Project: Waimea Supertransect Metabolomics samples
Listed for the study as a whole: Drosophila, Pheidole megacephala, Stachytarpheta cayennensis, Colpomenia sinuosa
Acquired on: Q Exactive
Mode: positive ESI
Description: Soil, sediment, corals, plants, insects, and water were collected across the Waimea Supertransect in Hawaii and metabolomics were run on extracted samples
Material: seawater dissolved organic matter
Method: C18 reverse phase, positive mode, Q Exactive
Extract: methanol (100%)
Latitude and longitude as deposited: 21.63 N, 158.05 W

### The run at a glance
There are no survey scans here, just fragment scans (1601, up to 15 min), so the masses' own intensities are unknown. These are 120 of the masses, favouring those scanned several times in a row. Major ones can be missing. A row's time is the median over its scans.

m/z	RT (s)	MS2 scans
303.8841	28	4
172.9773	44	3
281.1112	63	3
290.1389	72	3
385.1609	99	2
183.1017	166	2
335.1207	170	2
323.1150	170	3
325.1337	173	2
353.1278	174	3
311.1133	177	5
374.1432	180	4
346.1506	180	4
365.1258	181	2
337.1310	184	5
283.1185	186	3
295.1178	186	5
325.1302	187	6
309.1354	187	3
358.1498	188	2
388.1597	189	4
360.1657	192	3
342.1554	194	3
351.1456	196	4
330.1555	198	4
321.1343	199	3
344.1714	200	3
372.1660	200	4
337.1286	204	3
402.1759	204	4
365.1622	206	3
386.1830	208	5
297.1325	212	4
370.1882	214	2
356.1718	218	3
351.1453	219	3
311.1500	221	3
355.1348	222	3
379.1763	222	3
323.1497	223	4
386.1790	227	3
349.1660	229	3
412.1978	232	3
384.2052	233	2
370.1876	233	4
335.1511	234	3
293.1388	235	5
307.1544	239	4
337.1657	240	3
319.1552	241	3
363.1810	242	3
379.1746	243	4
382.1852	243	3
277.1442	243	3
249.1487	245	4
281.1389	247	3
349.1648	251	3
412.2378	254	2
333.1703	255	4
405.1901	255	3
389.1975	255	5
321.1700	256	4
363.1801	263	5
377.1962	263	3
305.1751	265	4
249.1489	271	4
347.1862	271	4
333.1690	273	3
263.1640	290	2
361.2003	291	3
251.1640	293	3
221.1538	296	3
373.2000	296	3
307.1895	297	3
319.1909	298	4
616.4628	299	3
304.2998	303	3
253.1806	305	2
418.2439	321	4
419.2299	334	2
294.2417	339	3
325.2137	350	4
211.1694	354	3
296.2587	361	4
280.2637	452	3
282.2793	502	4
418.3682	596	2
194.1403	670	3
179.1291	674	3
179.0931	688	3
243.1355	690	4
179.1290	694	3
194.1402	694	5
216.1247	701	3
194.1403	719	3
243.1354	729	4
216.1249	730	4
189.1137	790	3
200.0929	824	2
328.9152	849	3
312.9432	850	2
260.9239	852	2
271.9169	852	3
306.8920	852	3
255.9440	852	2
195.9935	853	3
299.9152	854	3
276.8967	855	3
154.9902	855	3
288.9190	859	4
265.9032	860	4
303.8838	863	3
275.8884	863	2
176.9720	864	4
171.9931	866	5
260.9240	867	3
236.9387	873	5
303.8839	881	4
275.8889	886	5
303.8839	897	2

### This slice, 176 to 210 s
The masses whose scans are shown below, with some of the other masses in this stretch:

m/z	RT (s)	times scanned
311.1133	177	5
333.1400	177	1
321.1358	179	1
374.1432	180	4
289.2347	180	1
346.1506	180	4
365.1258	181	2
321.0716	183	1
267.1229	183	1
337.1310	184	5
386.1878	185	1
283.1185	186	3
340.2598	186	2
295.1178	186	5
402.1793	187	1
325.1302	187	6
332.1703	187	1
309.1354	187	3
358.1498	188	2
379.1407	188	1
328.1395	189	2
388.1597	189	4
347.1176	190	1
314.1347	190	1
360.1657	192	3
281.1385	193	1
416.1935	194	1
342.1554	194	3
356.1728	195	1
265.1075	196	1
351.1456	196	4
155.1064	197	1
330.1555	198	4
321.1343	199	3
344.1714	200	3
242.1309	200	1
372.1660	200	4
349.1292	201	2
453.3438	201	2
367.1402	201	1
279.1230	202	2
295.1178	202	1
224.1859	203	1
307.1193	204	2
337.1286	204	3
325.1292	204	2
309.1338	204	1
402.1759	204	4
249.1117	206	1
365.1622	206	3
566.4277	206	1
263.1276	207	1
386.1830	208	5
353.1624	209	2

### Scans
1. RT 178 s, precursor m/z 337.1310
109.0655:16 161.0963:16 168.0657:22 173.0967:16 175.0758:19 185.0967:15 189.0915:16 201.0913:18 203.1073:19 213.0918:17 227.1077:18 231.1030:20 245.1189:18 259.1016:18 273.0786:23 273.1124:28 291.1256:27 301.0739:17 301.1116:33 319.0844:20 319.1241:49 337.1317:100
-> Precursor loses 2 H2O to 301.1116, CH2O2 to 291.1256. Low-mass fragments fit 109.0655 C7H9O+.

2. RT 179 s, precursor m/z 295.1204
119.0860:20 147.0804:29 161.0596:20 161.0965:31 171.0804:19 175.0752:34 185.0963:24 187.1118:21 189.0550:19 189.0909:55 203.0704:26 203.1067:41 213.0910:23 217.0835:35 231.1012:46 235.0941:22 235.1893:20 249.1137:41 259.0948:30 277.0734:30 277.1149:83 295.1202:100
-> Reads as calcium adduct ion (CaC12H24O4Na+).

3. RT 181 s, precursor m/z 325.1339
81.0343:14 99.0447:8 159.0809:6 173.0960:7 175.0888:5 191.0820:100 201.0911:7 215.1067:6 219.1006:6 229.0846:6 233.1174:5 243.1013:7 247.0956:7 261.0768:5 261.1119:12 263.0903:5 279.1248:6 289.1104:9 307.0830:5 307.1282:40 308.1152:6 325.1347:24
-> Reads as calcium adduct ion (CaC10H27N3O4S+).

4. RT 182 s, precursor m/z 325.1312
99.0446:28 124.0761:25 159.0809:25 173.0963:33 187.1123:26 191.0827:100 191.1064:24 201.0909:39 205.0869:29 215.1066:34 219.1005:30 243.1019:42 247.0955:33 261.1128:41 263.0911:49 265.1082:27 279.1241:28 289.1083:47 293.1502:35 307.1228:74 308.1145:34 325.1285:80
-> Reads as calcium adduct ion (CaC11H24N3O4Na+).

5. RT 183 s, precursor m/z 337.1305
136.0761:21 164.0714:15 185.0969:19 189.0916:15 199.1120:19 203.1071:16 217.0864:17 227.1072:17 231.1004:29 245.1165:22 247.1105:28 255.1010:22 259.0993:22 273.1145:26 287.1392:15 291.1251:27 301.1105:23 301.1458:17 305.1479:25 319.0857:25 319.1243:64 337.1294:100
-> Precursor loses 2 H2O to 301.1105, CH2O2 to 291.1251, CH2O2 + H2O to 273.1145. Low-mass fragments fit 136.0761 C8H10NO+. Often a marker: 136.0761 (tyrosine immonium); isomers are possible.

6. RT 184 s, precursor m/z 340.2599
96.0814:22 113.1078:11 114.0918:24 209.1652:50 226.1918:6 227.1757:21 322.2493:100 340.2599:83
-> [M+H]+ of C18H33N3O3, probably O=C1CCCCCNC(=O)CCCCCNC(=O)CCCCCN1. Likely class: Lactams.
Possible structures for C18H33N3O3 [M+H]+ (probability): O=C1CCCCCNC(=O)CCCCCNC(=O)CCCCCN1: 75% | other: 25%
Annotated peaks: 340.2599 = C18H34N3O3+ precursor | 322.2493 = C18H32N3O2+ (loss of H2O) | 227.1757 = C12H23N2O2+ | 226.1918 = C12H24N3O+ | 209.1652 = C12H21N2O+ | 114.0918 = C6H12NO+ | 113.1078 = C6H13N2+ | 96.0814 = C6H10N+

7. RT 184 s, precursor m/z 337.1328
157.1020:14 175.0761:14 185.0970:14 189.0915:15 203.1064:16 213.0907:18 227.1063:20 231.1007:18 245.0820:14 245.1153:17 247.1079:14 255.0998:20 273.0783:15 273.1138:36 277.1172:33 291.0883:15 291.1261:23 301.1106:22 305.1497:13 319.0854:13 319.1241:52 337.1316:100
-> Precursor loses H2O to 319.1241. Low-mass fragments fit 157.1020 C12H13+.

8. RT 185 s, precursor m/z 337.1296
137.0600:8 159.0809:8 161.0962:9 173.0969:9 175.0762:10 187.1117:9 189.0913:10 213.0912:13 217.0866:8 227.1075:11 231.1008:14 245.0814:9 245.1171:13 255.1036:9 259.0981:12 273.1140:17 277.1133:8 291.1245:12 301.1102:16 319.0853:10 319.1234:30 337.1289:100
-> Ion formula C17H21O7+; adduct and structure open.
Annotated peaks: 337.1289 = C17H21O7+ precursor | 291.1245 = C16H19O5+ (loss of CH2O2) | 273.1140 = C16H17O4+ (loss of CH2O2 + H2O) | 259.0981 = C15H15O4+ (loss of C2H6O3) | 255.1036 = C16H15O3+ | 245.1171 = C15H17O3+ (loss of C2H4O4) | 245.0814 = C14H13O4+ (loss of C3H8O3) | 227.1075 = C15H15O2+ | 217.0866 = C13H13O3+ | 213.0912 = C14H13O2+ | 189.0913 = C12H13O2+ | 187.1117 = C13H15O+ | 175.0762 = C11H11O2+ | 173.0969 = C12H13O+ | 161.0962 = C11H13O+ | 159.0809 = C11H11O+ | 137.0600 = C8H9O2+

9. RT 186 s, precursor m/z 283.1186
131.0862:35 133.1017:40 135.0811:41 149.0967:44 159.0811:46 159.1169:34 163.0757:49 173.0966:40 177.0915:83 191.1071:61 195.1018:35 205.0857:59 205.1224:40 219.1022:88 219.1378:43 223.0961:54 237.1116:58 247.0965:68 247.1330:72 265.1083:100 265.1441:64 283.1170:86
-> C14H19O6+; most likely C14H18O6 as [M+H]+. No structure assigned.
Possible structures for C14H18O6 [M+H]+ (probability): CC1CCC2C(=O)C(=O)OC3OC4(C)CCC1C32OO4: 42% | other: 58%
Annotated peaks: 283.1170 = C14H19O6+ precursor | 265.1083 = C14H17O5+ (loss of H2O) | 247.0965 = C14H15O4+ (loss of 2 H2O) | 219.1022 = C13H15O3+ (loss of CH2O2 + H2O) | 205.1224 = C13H17O2+ (loss of CH2O4) | 205.0857 = C12H13O3+ (loss of C2H6O3) | 195.1018 = C11H15O3+ (loss of C3H4O3) | 191.1071 = C12H15O2+ (loss of C2H4O4) | 177.0915 = C11H13O2+ | 173.0966 = C12H13O+ | 163.0757 = C10H11O2+ | 159.1169 = C12H15+ | 159.0811 = C11H11O+ | 149.0967 = C10H13O+ | 135.0811 = C9H11O+ | 133.1017 = C10H13+ | 131.0862 = C10H11+

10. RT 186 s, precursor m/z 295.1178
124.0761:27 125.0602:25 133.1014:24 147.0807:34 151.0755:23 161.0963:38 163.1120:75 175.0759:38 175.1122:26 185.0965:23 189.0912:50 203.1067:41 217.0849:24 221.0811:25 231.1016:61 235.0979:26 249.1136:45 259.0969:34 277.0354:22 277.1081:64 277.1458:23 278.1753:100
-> Precursor loses H2O to 277.1081, 2 H2O to 259.0969, CH2O2 to 249.1136, CH2O2 + H2O to 231.1016. Low-mass fragments fit 133.1014 C10H13+, 125.0602 C7H9O2+, 124.0761 C7H10NO+.

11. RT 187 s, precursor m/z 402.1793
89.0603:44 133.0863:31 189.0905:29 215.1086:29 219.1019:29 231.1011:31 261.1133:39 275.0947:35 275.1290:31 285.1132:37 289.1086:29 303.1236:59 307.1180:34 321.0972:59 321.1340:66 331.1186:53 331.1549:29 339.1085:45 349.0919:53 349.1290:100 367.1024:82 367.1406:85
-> Reads as metal adduct ion. A better scan would help confirm this.

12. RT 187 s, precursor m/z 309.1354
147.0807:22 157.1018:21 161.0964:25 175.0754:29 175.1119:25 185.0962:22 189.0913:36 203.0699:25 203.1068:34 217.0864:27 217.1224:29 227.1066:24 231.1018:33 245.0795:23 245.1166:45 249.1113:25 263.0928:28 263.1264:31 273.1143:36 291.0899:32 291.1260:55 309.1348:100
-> Reads as calcium adduct ion (CaC13H26O4Na+).

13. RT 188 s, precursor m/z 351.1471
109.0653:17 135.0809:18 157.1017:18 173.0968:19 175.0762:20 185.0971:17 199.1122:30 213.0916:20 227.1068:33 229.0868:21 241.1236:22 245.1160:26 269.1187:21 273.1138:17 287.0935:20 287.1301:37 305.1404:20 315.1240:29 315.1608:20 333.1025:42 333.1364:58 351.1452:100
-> Ion formula probably C18H23O7+.
Annotated peaks: 351.1452 = C18H23O7+ precursor | 315.1240 = C18H19O5+ (loss of 2 H2O) | 305.1404 = C17H21O5+ (loss of CH2O2) | 287.1301 = C17H19O4+ (loss of CH2O2 + H2O) | 287.0935 = C16H15O5+ | 273.1138 = C16H17O4+ (loss of C2H6O3) | 269.1187 = C17H17O3+ | 241.1236 = C16H17O2+ | 229.0868 = C14H13O3+ | 227.1068 = C15H15O2+ | 213.0916 = C14H13O2+ | 199.1122 = C14H15O+ | 185.0971 = C13H13O+ | 175.0762 = C11H11O2+ | 173.0968 = C12H13O+ | 157.1017 = C12H13+ | 135.0809 = C9H11O+ | 109.0653 = C7H9O+

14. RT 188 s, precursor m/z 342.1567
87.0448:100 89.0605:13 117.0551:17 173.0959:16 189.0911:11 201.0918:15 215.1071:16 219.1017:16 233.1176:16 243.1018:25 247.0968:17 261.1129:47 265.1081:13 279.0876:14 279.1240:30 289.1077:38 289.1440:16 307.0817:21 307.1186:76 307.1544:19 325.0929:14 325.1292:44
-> Reads as calcium adduct ion (CaC12H30O8+).

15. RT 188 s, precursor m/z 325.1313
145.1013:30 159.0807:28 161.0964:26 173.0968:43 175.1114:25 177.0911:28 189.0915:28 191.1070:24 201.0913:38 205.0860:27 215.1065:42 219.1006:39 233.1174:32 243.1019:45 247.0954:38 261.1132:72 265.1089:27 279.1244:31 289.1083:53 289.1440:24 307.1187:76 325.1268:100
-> Low-mass fragments fit 145.1013 C11H13+.

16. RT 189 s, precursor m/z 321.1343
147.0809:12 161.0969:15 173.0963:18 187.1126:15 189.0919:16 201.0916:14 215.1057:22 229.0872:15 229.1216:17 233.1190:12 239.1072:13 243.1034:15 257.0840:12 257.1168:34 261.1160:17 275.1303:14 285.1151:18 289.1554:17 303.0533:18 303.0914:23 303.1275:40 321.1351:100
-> Tentatively enoxacin, CCn1cc(C(=O)O)c(=O)c2cc(F)c(N3CCNCC3)nc21 or a related isomer (C15H17FN4O3, [M+H]+). A better scan would help confirm this.
Possible structures for C15H17FN4O3 [M+H]+ (probability): enoxacin, CCn1cc(C(=O)O)c(=O)c2cc(F)c(N3CCNCC3)nc21: 36% | other: 64%
Annotated peaks: 321.1351 = C15H18FN4O3+ precursor | 303.1275 = C15H16FN4O2+ (loss of H2O) | 285.1151 = C15H14FN4O+ (loss of 2 H2O) | 275.1303 = C14H16FN4O+ (loss of CH2O2) | 261.1160 = C13H14FN4O+ (loss of C2H4O2) | 257.0840 = C13H10FN4O+ | 229.1216 = C13H15N3O+• | 215.1057 = C12H13N3O+• | 201.0916 = C13H13O2+ | 173.0963 = C12H13O+ | 147.0809 = C10H11O+

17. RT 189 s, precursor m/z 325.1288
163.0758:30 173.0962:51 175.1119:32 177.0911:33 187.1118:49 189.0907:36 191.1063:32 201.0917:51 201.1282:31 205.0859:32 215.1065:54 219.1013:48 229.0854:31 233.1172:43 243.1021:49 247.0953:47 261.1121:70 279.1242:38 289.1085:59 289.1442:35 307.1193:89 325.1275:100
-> C16H21O7+; most likely C16H20O7 as [M+H]+. No structure assigned.
Annotated peaks: 325.1275 = C16H21O7+ precursor | 307.1193 = C16H19O6+ (loss of H2O) | 289.1085 = C16H17O5+ (loss of 2 H2O) | 279.1242 = C15H19O5+ (loss of CH2O2) | 261.1121 = C15H17O4+ (loss of CH2O2 + H2O) | 243.1021 = C15H15O3+ | 233.1172 = C14H17O3+ (loss of C2H4O4) | 215.1065 = C14H15O2+ | 205.0859 = C12H13O3+ | 201.1282 = C14H17O+ | 201.0917 = C13H13O2+ | 187.1118 = C13H15O+ | 177.0911 = C11H13O2+ | 175.1119 = C12H15O+ | 173.0962 = C12H13O+ | 163.0758 = C10H11O2+

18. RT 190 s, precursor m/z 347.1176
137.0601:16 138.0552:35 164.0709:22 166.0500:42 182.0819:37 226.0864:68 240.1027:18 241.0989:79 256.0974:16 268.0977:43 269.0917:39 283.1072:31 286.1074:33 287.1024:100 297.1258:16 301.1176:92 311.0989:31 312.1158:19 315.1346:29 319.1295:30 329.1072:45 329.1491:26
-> Reads as calcium adduct ion (CaC17H24N2OCl+).

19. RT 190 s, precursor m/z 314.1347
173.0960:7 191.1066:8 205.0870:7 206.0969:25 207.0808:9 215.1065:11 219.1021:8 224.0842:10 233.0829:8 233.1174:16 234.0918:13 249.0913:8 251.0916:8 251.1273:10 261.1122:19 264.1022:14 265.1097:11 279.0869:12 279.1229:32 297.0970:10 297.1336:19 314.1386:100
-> No confident match or formula.

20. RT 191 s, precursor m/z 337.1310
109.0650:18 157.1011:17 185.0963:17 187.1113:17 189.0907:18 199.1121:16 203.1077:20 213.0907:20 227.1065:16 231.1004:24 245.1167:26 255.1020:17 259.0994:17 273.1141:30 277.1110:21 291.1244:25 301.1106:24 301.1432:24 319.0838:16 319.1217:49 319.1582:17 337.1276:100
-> Precursor loses H2O to 319.1217, 2 H2O to 301.1106, C2H4O2 to 277.1110. Low-mass fragments fit 157.1011 C12H13+, 109.0650 C7H9O+.

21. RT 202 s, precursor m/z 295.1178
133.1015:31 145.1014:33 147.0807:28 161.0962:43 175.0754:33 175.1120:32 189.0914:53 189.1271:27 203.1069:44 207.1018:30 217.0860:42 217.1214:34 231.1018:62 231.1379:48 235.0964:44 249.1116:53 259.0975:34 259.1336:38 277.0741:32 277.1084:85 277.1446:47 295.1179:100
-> Ion formula C15H19O6+; adduct and structure open.
Annotated peaks: 295.1179 = C15H19O6+ precursor | 277.1084 = C15H17O5+ (loss of H2O) | 259.0975 = C15H15O4+ (loss of 2 H2O) | 235.0964 = C13H15O4+ (loss of C2H4O2) | 231.1018 = C14H15O3+ (loss of CH2O2 + H2O) | 217.0860 = C13H13O3+ (loss of C2H6O3) | 207.1018 = C12H15O3+ (loss of C3H4O3) | 203.1069 = C13H15O2+ (loss of C2H4O4) | 189.1271 = C13H17O+ | 189.0914 = C12H13O2+ | 175.1120 = C12H15O+ | 175.0754 = C11H11O2+ | 161.0962 = C11H13O+ | 147.0807 = C10H11O+ | 145.1014 = C11H13+ | 133.1015 = C10H13+

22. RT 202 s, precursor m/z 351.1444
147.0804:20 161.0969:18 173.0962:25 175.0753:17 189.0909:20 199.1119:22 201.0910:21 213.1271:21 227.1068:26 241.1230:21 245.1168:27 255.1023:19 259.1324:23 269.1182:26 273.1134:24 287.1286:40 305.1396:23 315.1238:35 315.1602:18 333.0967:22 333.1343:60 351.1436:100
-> Ion formula C18H23O7+; adduct and structure open.
Annotated peaks: 351.1436 = C18H23O7+ precursor | 333.1343 = C18H21O6+ (loss of H2O) | 315.1238 = C18H19O5+ (loss of 2 H2O) | 305.1396 = C17H21O5+ (loss of CH2O2) | 287.1286 = C17H19O4+ (loss of CH2O2 + H2O) | 273.1134 = C16H17O4+ (loss of C2H6O3) | 269.1182 = C17H17O3+ | 255.1023 = C16H15O3+ | 241.1230 = C16H17O2+ | 227.1068 = C15H15O2+ | 201.0910 = C13H13O2+ | 199.1119 = C14H15O+ | 189.0909 = C12H13O2+ | 175.0753 = C11H11O2+ | 173.0962 = C12H13O+ | 161.0969 = C11H13O+ | 147.0804 = C10H11O+

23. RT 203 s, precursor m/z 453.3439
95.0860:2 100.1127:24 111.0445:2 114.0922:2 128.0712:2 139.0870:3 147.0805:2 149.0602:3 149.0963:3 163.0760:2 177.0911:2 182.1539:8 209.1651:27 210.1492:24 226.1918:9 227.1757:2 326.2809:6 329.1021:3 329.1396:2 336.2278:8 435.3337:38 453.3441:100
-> Ion formula C24H45N4O4+; adduct and structure open.
Annotated peaks: 453.3441 = C24H45N4O4+ precursor | 435.3337 = C24H43N4O3+ (loss of H2O) | 326.2809 = C18H36N3O2+ | 227.1757 = C12H23N2O2+ | 226.1918 = C12H24N3O+ | 210.1492 = C12H20NO2+ | 209.1651 = C12H21N2O+ | 182.1539 = C11H20NO+ | 177.0911 = C11H13O2+ | 163.0760 = C10H11O2+ | 149.0963 = C10H13O+ | 149.0602 = C9H9O2+ | 147.0805 = C10H11O+ | 139.0870 = C7H11N2O+ | 128.0712 = C6H10NO2+ | 114.0922 = C6H12NO+ | 111.0445 = C6H7O2+ | 100.1127 = C6H14N+ | 95.0860 = C7H11+

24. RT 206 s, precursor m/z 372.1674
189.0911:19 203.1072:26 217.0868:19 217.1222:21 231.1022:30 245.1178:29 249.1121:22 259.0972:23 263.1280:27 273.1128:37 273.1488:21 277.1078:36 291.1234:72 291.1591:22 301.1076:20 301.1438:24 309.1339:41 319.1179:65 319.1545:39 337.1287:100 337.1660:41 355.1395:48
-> C17H26NO8+; most likely C17H22O8 as [M+NH4]+. No structure assigned.
Annotated peaks: 355.1395 = C17H23O8+ (loss of NH3) | 337.1287 = C17H21O7+ (loss of H2O + NH3) | 319.1179 = C17H19O6+ (loss of 2 H2O + NH3) | 309.1339 = C16H21O6+ (loss of CH5NO2) | 301.1076 = C17H17O5+ | 291.1234 = C16H19O5+ | 277.1078 = C15H17O5+ | 273.1128 = C16H17O4+ | 263.1280 = C15H19O4+ | 259.0972 = C15H15O4+ | 249.1121 = C14H17O4+ | 245.1178 = C15H17O3+ | 231.1022 = C14H15O3+ | 217.1222 = C14H17O2+ | 203.1072 = C13H15O2+ | 189.0911 = C12H13O2+

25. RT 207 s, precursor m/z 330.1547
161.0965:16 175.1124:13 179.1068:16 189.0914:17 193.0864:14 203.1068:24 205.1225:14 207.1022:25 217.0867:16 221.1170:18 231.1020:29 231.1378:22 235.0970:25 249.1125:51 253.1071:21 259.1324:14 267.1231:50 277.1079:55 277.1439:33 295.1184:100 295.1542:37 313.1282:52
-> C15H24NO7+; most likely C15H20O7 as [M+NH4]+. No structure assigned.
Annotated peaks: 313.1282 = C15H21O7+ (loss of NH3) | 295.1184 = C15H19O6+ (loss of H2O + NH3) | 277.1079 = C15H17O5+ (loss of 2 H2O + NH3) | 267.1231 = C14H19O5+ (loss of CH5NO2) | 253.1071 = C13H17O5+ (loss of C2H7NO2) | 249.1125 = C14H17O4+ | 235.0970 = C13H15O4+ | 231.1020 = C14H15O3+ | 217.0867 = C13H13O3+ | 207.1022 = C12H15O3+ | 205.1225 = C13H17O2+ | 203.1068 = C13H15O2+ | 193.0864 = C11H13O3+ | 189.0914 = C12H13O2+ | 179.1068 = C11H15O2+ | 175.1124 = C12H15O+ | 161.0965 = C11H13O+

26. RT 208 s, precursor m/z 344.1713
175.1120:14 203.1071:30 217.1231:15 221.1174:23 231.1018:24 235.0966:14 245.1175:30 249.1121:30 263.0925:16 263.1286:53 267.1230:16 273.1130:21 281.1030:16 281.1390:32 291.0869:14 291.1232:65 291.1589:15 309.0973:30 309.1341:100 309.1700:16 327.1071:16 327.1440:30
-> C16H26NO7+; most likely C16H22O7 as [M+NH4]+. No structure assigned.
Annotated peaks: 327.1440 = C16H23O7+ (loss of NH3) | 309.1341 = C16H21O6+ (loss of H2O + NH3) | 291.1232 = C16H19O5+ (loss of 2 H2O + NH3) | 281.1390 = C15H21O5+ (loss of CH5NO2) | 281.1030 = C14H17O6+ | 273.1130 = C16H17O4+ | 267.1230 = C14H19O5+ (loss of C2H7NO2) | 263.1286 = C15H19O4+ | 263.0925 = C14H15O5+ | 249.1121 = C14H17O4+ | 245.1175 = C15H17O3+ | 235.0966 = C13H15O4+ | 231.1018 = C14H15O3+ | 221.1174 = C13H17O3+ | 217.1231 = C14H17O2+ | 203.1071 = C13H15O2+ | 175.1120 = C12H15O+

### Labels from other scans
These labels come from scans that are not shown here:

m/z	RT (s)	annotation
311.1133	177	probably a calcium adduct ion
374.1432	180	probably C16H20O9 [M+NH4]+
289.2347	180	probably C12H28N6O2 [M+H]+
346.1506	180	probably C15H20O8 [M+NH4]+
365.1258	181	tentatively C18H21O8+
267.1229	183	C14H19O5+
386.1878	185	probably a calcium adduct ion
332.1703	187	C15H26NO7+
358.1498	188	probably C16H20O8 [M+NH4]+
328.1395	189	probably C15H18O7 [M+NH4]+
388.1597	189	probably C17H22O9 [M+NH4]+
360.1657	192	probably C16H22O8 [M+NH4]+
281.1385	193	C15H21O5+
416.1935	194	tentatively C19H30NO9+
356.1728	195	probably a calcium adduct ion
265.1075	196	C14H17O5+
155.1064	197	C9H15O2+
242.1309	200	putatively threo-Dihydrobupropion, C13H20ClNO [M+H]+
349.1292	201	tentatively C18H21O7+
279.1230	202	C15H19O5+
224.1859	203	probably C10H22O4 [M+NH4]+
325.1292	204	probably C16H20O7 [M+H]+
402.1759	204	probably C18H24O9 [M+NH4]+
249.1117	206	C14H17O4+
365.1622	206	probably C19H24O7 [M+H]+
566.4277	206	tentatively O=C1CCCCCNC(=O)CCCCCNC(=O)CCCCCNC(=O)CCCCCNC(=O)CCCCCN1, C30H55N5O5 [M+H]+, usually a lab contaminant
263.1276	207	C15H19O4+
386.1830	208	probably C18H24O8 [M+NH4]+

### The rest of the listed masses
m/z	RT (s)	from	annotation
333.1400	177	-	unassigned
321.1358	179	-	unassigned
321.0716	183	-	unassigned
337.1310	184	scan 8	C17H21O7+
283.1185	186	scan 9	probably C14H18O6 [M+H]+
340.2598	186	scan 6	likely O=C1CCCCCNC(=O)CCCCCNC(=O)CCCCCN1, C18H33N3O3 [M+H]+, usually a lab contaminant
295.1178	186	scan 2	probably a calcium adduct ion
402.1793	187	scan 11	probably a metal adduct ion
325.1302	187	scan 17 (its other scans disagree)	probably C16H20O7 [M+H]+
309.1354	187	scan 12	probably a calcium adduct ion
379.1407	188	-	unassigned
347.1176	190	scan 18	probably a calcium adduct ion
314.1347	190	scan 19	unassigned
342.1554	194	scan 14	probably a calcium adduct ion
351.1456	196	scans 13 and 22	tentatively C18H23O7+
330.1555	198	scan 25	probably C15H20O7 [M+NH4]+
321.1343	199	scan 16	tentatively enoxacin or an isomer, C15H17FN4O3 [M+H]+
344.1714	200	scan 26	probably C16H22O7 [M+NH4]+
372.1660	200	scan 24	probably C17H22O8 [M+NH4]+
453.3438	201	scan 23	C24H45N4O4+
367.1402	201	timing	probably [M+H-H2O]+ of the molecule that gives 402.1759 (C18H24O9)
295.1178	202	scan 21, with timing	probably [M+H-H2O]+ of the molecule that gives 330.1555 (C15H20O7)
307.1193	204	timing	probably [M+H-H2O]+ of the molecule that gives 325.1292 (C16H20O7)
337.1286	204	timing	probably [M+H-H2O]+ of the molecule that gives 372.1660 (C17H22O8)
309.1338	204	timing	probably [M+H-H2O]+ of the molecule that gives 344.1714 (C16H22O7)
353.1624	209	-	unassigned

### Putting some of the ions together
- At 198 s, 2 masses probably come from one molecule, C15H20O7: 330.1555 [M+NH4]+ and 295.1178 [M+H-H2O]+.
- At 200 s, 2 masses probably come from one molecule, C16H22O7: 344.1714 [M+NH4]+ and 309.1338 [M+H-H2O]+.
- At 200 s, 2 masses probably come from one molecule, C17H22O8: 372.1660 [M+NH4]+ and 337.1286 [M+H-H2O]+.
- At 204 s, 2 masses probably come from one molecule, C16H20O7: 325.1292 [M+H]+ and 307.1193 [M+H-H2O]+.
- At 204 s, 2 masses probably come from one molecule, C18H24O9: 402.1759 [M+NH4]+ and 367.1402 [M+H-H2O]+.